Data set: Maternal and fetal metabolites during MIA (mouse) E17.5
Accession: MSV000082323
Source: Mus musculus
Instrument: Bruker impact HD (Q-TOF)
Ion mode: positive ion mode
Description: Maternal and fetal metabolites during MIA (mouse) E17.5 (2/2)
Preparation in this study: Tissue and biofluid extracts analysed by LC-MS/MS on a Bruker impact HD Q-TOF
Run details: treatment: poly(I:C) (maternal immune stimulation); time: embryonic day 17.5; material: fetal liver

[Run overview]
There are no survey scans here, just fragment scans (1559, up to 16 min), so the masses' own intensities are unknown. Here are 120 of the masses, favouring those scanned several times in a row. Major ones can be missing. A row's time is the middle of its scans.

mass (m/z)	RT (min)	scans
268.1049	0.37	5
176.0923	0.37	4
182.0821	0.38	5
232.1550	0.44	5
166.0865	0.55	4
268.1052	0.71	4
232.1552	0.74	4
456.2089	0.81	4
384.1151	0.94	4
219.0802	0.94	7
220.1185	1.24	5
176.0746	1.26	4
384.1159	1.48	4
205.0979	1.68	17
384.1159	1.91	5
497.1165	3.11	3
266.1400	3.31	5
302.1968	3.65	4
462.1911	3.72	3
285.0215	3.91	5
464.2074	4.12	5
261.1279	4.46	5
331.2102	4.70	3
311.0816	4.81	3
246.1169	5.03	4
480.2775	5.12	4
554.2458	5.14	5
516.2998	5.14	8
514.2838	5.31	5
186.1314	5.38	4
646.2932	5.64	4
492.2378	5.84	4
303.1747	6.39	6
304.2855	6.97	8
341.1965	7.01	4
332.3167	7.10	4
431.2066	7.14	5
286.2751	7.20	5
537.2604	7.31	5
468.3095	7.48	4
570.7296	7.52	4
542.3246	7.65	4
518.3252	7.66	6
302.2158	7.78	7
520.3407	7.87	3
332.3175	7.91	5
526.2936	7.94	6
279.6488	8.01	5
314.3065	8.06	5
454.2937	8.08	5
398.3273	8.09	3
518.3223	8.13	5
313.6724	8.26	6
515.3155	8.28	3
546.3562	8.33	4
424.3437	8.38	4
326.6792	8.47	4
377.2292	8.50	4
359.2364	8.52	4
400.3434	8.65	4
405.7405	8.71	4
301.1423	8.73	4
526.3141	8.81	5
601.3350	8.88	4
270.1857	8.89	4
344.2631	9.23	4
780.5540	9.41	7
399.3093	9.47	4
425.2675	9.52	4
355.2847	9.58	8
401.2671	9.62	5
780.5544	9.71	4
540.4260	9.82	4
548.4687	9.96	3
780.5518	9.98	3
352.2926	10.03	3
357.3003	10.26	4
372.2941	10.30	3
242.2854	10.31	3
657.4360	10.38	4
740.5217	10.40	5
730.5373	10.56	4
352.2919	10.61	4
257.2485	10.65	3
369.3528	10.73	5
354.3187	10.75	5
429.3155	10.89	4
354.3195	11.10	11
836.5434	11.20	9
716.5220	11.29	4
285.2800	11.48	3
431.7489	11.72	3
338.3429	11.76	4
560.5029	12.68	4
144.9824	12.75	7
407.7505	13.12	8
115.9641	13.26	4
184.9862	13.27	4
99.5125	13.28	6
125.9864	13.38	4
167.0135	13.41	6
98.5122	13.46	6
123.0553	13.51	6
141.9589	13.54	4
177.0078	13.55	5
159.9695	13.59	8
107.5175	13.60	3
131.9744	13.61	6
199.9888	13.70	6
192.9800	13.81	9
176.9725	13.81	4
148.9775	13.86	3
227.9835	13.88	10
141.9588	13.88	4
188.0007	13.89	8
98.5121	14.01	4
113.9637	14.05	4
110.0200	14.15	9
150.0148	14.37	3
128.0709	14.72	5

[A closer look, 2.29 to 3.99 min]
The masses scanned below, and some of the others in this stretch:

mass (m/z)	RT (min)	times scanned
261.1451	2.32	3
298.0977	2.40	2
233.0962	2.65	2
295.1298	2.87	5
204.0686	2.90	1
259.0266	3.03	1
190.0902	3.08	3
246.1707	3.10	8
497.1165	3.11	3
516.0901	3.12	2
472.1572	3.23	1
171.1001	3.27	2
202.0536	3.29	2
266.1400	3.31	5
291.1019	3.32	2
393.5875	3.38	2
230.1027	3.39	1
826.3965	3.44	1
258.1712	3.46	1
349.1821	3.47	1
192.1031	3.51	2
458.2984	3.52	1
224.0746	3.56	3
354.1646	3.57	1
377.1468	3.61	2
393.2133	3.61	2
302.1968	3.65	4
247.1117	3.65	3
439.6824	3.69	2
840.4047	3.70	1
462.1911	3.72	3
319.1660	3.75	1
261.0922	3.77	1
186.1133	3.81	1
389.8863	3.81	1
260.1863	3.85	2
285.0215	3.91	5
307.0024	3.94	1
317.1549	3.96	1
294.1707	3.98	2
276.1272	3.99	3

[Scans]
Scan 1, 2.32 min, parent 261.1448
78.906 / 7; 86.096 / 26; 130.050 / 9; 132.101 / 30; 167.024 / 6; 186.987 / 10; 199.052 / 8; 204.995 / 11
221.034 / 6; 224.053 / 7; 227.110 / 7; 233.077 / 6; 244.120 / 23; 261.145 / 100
The ion is C11H21N2O5+.

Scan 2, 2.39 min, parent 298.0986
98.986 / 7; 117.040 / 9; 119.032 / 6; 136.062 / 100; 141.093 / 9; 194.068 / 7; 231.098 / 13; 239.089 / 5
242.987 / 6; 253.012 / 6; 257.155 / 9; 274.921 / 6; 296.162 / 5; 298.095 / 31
Tentatively 5'-methylthioadenosine, CSCC1OC(n2cnc3c(N)ncnc32)C(O)C1O (C11H15N5O3S, [M+H]+). This scan alone may not settle the call. Estimated probability 0.68.
Fragment ions:
298.095: C11H16N5O3S+ (precursor)
194.068: C7H8N5O2+ (C4H8OS lost)
136.062: C5H6N5+ (C6H10O3S lost)
Possible structures for C11H15N5O3S [M+H]+ (probability):
5'-methylthioadenosine, CSCC1OC(n2cnc3c(N)ncnc32)C(O)C1O: 0.68
other: 0.32

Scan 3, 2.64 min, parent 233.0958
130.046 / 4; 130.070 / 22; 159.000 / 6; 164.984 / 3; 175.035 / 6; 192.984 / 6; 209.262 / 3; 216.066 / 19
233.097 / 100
Ion formula probably C9H17N2O3S+. The call may need more than this one scan.

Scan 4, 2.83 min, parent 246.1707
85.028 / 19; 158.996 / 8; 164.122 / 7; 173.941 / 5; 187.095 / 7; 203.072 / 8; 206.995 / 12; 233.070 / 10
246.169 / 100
Ion formula probably C12H24NO4+.

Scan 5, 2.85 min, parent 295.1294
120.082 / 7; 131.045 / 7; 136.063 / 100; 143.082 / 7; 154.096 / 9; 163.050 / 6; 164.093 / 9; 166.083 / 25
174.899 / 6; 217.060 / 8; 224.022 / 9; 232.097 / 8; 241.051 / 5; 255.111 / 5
[M+H]+ of C14H18N2O5; a weak lead is Glutamylphenylalanine, NC(CCC(=O)NC(Cc1ccccc1)C(=O)O)C(=O)O or something close to it. Estimated probability 0.55.
Fragment ions:
232.097: C13H14NO3+ (CH5NO2 lost)
164.093: C6H14NO4+ (C8H5NO lost)
163.050: C8H7N2O2+ (C6H12O3 lost)
143.082: C6H11N2O2+ (C8H8O3 lost)
136.063: C7H8N2O+•
131.045: C4H7N2O3+ (C10H12O2 lost)
120.082: C8H10N+ (C6H9NO5 lost)
Possible structures for C14H18N2O5 [M+H]+ (probability):
Glutamylphenylalanine, NC(CCC(=O)NC(Cc1ccccc1)C(=O)O)C(=O)O: 0.33
other: 0.67

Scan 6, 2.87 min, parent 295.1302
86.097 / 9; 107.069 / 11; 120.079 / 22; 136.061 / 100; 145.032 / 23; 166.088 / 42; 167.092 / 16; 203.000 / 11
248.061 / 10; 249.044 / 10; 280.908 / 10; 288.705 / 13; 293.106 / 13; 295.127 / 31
Tentatively Glutamylphenylalanine, NC(CCC(=O)NC(Cc1ccccc1)C(=O)O)C(=O)O (C14H18N2O5, [M+H]+). Estimated probability 0.56.
Fragment ions:
295.127: C14H19N2O5+ (precursor)
166.088: C9H12NO2+ (C5H7NO3 lost)
136.061: C4H10NO4+ (C10H9NO lost)
86.097: C5H12N+
Possible structures for C14H18N2O5 [M+H]+ (probability):
Glutamylphenylalanine, NC(CCC(=O)NC(Cc1ccccc1)C(=O)O)C(=O)O: 0.56
other: 0.44

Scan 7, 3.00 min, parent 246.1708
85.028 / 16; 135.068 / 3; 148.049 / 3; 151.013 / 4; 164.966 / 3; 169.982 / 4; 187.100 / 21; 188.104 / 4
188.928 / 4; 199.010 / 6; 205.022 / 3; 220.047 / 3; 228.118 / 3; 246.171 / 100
The ion is C12H24NO4+.

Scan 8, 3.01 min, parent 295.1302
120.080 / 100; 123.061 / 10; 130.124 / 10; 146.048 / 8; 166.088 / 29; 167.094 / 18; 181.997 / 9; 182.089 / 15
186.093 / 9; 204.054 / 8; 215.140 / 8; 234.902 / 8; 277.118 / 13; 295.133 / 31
C14H19N2O5+; most likely C14H18N2O5 as [M+H]+. No structure assigned.

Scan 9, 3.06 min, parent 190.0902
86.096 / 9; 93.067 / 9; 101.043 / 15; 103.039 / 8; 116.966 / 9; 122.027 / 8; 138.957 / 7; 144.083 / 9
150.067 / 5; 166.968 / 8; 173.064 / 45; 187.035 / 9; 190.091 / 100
C8H16NO2S+; most likely C8H15NO2S as [M+H]+. No structure assigned. Estimated probability 0.93.
Fragment ions:
190.091: C8H16NO2S+ (precursor)
173.064: C8H13O2S+ (NH3 lost)
122.027: C3H8NO2S+ (C5H8 lost)
101.043: C5H9S+ (C3H7NO2 lost)
86.096: C5H12N+ (C3H4O2S lost)
Possible structures for C8H15NO2S [M+H]+ (probability):
Prenisteine, CC(C)=CCSCC(N)C(=O)O: 0.09
2-amino-3-[(E)-3-methylbut-1-enyl]sulfanylpropanoic acid, CC(C)C=CSCC(N)C(=O)O: 0.04
other: 0.87

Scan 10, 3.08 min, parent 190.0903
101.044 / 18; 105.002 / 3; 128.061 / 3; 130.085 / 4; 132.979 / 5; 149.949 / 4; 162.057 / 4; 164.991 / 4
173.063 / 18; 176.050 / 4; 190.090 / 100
Ion formula probably C8H16NO2S+.

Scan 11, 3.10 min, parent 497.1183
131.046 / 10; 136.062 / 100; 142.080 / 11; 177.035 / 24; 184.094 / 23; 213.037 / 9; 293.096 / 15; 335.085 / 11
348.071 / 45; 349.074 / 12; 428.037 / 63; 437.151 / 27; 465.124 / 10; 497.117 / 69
C18H22N6O9P+; most likely C18H21N6O9P as [M+H]+. No structure assigned. Estimated probability 0.74.
Fragment ions:
497.117: C18H22N6O9P+ (precursor)
184.094: C4H14N3O5+
131.046: C4H7N2O3+
Possible structures for C18H21N6O9P [M+H]+ (probability):
2-Amino-3-hydroxy-4-methylbenzoyl-AMP, Cc1ccc(C(=O)OP(=O)(O)OCC2OC(n3cnc4c(N)ncnc43)C(O)C2O)c(N)c1O: 0.42
Cc1ncc(COP(=O)(O)OC2C(CO)OC(n3cnc4c(N)ncnc43)C2O)c(C=O)c1O: 0.06
other: 0.52

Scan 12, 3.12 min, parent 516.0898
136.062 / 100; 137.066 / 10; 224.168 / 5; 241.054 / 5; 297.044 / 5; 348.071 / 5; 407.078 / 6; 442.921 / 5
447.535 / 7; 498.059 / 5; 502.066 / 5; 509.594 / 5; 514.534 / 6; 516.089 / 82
Ion formula probably C14H24N5O12P2+. Estimated probability 0.57.
Fragment ions:
516.089: C14H24N5O12P2+ (precursor)
136.062: C5H6N5+
Possible structures for C14H23N5O12P2 [M+H]+ (probability):
COC(CO)COP(=O)(O)OP(=O)(O)OCC1OC(n2cnc3c(N)ncnc32)C(O)C1O: 0.39
CC(O)C(O)COP(=O)(O)OP(=O)(O)OCC1OC(n2cnc3c(N)ncnc32)C(O)C1O: 0.11
other: 0.50

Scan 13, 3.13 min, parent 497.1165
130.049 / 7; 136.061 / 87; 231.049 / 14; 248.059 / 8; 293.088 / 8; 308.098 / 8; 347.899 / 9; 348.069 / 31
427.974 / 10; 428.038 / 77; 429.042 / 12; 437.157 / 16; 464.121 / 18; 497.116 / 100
Ion formula probably C18H22N6O9P+. This scan alone may not settle the call.

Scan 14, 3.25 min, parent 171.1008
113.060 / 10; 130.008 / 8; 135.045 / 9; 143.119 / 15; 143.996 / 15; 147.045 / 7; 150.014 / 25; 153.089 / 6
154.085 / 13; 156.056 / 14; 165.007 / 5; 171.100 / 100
Fragments with one fitting formula: 113.060 C6H9O2+. No formula scored well. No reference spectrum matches.

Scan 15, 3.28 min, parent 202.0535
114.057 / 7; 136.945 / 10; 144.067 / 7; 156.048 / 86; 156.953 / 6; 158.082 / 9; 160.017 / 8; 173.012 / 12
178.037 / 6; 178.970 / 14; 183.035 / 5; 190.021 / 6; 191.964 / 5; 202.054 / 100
C8H12NO3S+; most likely C8H11NO3S as [M+H]+. No structure assigned. Estimated probability 0.73.
Fragment ions:
202.054: C8H12NO3S+ (precursor)
158.082: C7H12NO3+ (CS lost)
156.048: C7H10NOS+ (CH2O2 lost)
144.067: C6H10NO3+ (C2H2S lost)
Possible structures for C8H11NO3S [M+H]+ (probability):
penicillanic acid, CC1(C)SC2CC(=O)N2C1C(=O)O: 0.10
CC12CCC(=O)N1C(C(=O)O)CS2: 0.07
other: 0.83

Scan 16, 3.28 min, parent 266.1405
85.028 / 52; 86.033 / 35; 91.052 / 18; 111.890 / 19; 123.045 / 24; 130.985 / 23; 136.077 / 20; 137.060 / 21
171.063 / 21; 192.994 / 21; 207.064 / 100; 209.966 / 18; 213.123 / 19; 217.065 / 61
Fragments with one fitting formula: 136.077 C8H10NO+, 123.045 C7H7O2+, 85.028 C4H5O2+. Commonly read as 136.077 (tyrosine immonium), though other structures fit. No formula scored well. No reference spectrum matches.

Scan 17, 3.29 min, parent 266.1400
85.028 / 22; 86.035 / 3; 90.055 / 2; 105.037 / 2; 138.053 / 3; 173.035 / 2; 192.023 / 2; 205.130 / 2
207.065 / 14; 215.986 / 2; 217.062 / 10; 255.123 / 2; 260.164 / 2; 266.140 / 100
Ion formula probably C14H20NO4+. Estimated probability 0.80.
Fragment ions:
266.140: C14H20NO4+ (precursor)
207.065: C11H11O4+ (C3H9N lost)
90.055: C3H8NO2+ (C11H12O2 lost)
85.028: C4H5O2+ (C10H15NO2 lost)

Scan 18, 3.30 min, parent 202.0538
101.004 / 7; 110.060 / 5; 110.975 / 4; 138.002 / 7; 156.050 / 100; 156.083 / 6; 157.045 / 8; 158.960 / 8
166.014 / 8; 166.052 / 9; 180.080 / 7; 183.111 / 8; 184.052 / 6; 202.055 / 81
Ion formula probably C8H12NO3S+. This scan alone may not settle the call.

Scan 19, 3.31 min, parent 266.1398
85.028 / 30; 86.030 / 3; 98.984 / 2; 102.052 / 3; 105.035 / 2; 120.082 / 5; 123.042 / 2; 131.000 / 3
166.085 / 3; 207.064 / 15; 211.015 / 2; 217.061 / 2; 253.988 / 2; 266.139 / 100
The ion is C14H20NO4+. Estimated probability 0.94.
Fragment ions:
266.139: C14H20NO4+ (precursor)
120.082: C8H10N+ (C6H10O4 lost)
85.028: C4H5O2+ (C10H15NO2 lost)

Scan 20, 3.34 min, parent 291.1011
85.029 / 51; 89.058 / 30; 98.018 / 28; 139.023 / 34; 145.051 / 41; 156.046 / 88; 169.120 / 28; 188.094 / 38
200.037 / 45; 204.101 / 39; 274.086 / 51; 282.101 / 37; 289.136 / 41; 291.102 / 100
Fragments with one fitting formula: 85.029 C4H5O2+. No formula scored well. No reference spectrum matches.

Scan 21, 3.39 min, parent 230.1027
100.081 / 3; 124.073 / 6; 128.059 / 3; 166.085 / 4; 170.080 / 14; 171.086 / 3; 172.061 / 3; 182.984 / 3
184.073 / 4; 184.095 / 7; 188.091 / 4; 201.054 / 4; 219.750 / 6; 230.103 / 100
Ion formula probably C10H16NO5+. This scan alone may not settle the call.

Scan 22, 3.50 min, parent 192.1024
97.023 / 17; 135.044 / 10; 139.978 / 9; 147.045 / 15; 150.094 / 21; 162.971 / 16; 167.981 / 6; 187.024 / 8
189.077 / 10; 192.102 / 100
Ion formula probably C11H14NO2+.

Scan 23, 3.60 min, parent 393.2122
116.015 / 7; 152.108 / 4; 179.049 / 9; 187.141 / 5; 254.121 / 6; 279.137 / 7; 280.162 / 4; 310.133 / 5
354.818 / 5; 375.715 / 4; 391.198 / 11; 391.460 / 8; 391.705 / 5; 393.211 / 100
Fragments with one fitting formula: 152.108 C9H14NO+. No formula scored well. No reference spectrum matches.

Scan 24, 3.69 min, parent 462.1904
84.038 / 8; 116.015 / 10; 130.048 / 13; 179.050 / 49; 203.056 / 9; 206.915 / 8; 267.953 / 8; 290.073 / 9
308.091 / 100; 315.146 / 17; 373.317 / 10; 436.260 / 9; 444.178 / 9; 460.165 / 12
No formula scored well. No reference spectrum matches.

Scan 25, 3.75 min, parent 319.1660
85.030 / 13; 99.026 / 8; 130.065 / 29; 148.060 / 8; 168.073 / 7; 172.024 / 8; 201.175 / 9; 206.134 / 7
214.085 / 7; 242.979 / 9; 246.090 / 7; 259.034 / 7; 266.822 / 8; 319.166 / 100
Ion formula probably C17H23N2O4+. This scan alone may not settle the call.

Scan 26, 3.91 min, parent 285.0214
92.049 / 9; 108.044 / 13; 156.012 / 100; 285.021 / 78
Putatively Sulfachloropyridazine (C10H9ClN4O2S, [M+H]+): c1(Cl)ccc(NS(=O)(=O)c2ccc(N)cc2)nn1 The spectrum does not separate it from Sulfaclozine (Nc1ccc(S(=O)(=O)Nc2cncc(Cl)n2)cc1).
Fragment ions:
285.021: C10H10ClN4O2S+ (precursor)
156.012: C6H6NO2S+ (C4H4ClN3 lost)
108.044: C6H6NO+ (C4H4ClN3OS lost)

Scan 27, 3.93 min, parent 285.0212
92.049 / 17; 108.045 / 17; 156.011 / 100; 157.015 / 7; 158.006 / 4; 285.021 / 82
[M+H]+, C10H9ClN4O2S, Nc1ccc(S(=O)(=O)Nc2ccc(Cl)nn2)cc1, Sulfachloropyridazine [level 2] The isomer Sulfaclozine (Nc1ccc(S(=O)(=O)Nc2cncc(Cl)n2)cc1) fits about as well.
Fragment ions:
285.021: C10H10ClN4O2S+ (precursor)
156.011: C6H6NO2S+ (C4H4ClN3 lost)
108.045: C6H6NO+ (C4H4ClN3OS lost)
92.049: C6H6N+ (C4H4ClN3O2S lost)

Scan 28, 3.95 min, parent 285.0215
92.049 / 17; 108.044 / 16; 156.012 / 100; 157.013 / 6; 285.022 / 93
[M+H]+ of C10H9ClN4O2S: Sulfachloropyridazine, Nc1ccc(S(=O)(=O)Nc2ccc(Cl)nn2)cc1, or an isomer much like it. Estimated probability 0.95.
Fragment ions:
285.022: C10H10ClN4O2S+ (precursor)
156.012: C6H6NO2S+ (C4H4ClN3 lost)
108.044: C6H6NO+ (C4H4ClN3OS lost)
92.049: C6H6N+ (C4H4ClN3O2S lost)
Possible structures for C10H9ClN4O2S [M+H]+ (probability):
Sulfachloropyridazine, Nc1ccc(S(=O)(=O)Nc2ccc(Cl)nn2)cc1: 0.46
Sulfaclozine, Nc1ccc(S(=O)(=O)Nc2cncc(Cl)n2)cc1: 0.04
other: 0.50

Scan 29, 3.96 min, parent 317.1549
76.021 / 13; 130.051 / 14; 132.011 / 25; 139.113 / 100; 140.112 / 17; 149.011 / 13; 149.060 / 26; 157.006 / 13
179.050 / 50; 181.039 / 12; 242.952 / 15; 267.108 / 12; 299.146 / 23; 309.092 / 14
Neutral losses: H2O to 299.146. Fragments with one fitting formula: 139.113 C9H15O+, 130.051 C5H8NO3+. No formula scored well. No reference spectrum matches.

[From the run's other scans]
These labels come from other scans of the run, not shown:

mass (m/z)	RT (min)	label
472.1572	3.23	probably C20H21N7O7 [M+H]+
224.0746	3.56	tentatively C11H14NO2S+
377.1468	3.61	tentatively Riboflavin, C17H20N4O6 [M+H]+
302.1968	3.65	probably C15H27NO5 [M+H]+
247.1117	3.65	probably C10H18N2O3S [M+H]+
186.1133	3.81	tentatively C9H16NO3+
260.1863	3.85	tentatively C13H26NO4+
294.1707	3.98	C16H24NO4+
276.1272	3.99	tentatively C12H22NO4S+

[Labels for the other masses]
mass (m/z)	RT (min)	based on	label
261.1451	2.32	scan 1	probably C11H21N2O5+
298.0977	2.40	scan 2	tentatively 5'-methylthioadenosine, C11H15N5O3S [M+H]+
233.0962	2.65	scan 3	tentatively C9H17N2O3S+
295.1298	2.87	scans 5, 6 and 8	tentatively Glutamylphenylalanine or an isomer, C14H18N2O5 [M+H]+
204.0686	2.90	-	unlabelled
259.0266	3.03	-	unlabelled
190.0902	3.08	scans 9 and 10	probably C8H15NO2S [M+H]+
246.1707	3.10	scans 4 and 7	tentatively C12H24NO4+
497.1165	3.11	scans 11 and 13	probably C18H21N6O9P [M+H]+
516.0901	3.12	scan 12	tentatively C14H24N5O12P2+
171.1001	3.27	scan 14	unlabelled
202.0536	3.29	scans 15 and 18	probably C8H11NO3S [M+H]+
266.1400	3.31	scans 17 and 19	tentatively C14H20NO4+
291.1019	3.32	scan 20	unlabelled
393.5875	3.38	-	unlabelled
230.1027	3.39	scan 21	tentatively C10H16NO5+
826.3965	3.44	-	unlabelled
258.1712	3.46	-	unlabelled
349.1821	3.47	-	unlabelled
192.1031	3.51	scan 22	tentatively C11H14NO2+
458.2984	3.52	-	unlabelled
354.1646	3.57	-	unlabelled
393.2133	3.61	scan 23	unlabelled
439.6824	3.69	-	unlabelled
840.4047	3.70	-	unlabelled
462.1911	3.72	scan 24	unlabelled
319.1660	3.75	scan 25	tentatively C17H23N2O4+
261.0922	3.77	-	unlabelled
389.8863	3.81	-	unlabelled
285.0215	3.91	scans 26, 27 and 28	putatively Sulfachloropyridazine or an isomer, C10H9ClN4O2S [M+H]+, often an added standard
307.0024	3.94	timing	probably [M+Na]+ of the molecule that gives 285.0215 (putatively Sulfachloropyridazine or an isomer), often an added standard
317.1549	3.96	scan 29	unlabelled

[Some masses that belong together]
- At 3.91 min, 2 masses probably come from one molecule, putatively Sulfachloropyridazine or an isomer (C10H9ClN4O2S), often an added standard: 285.0215 [M+H]+ and 307.0024 [M+Na]+.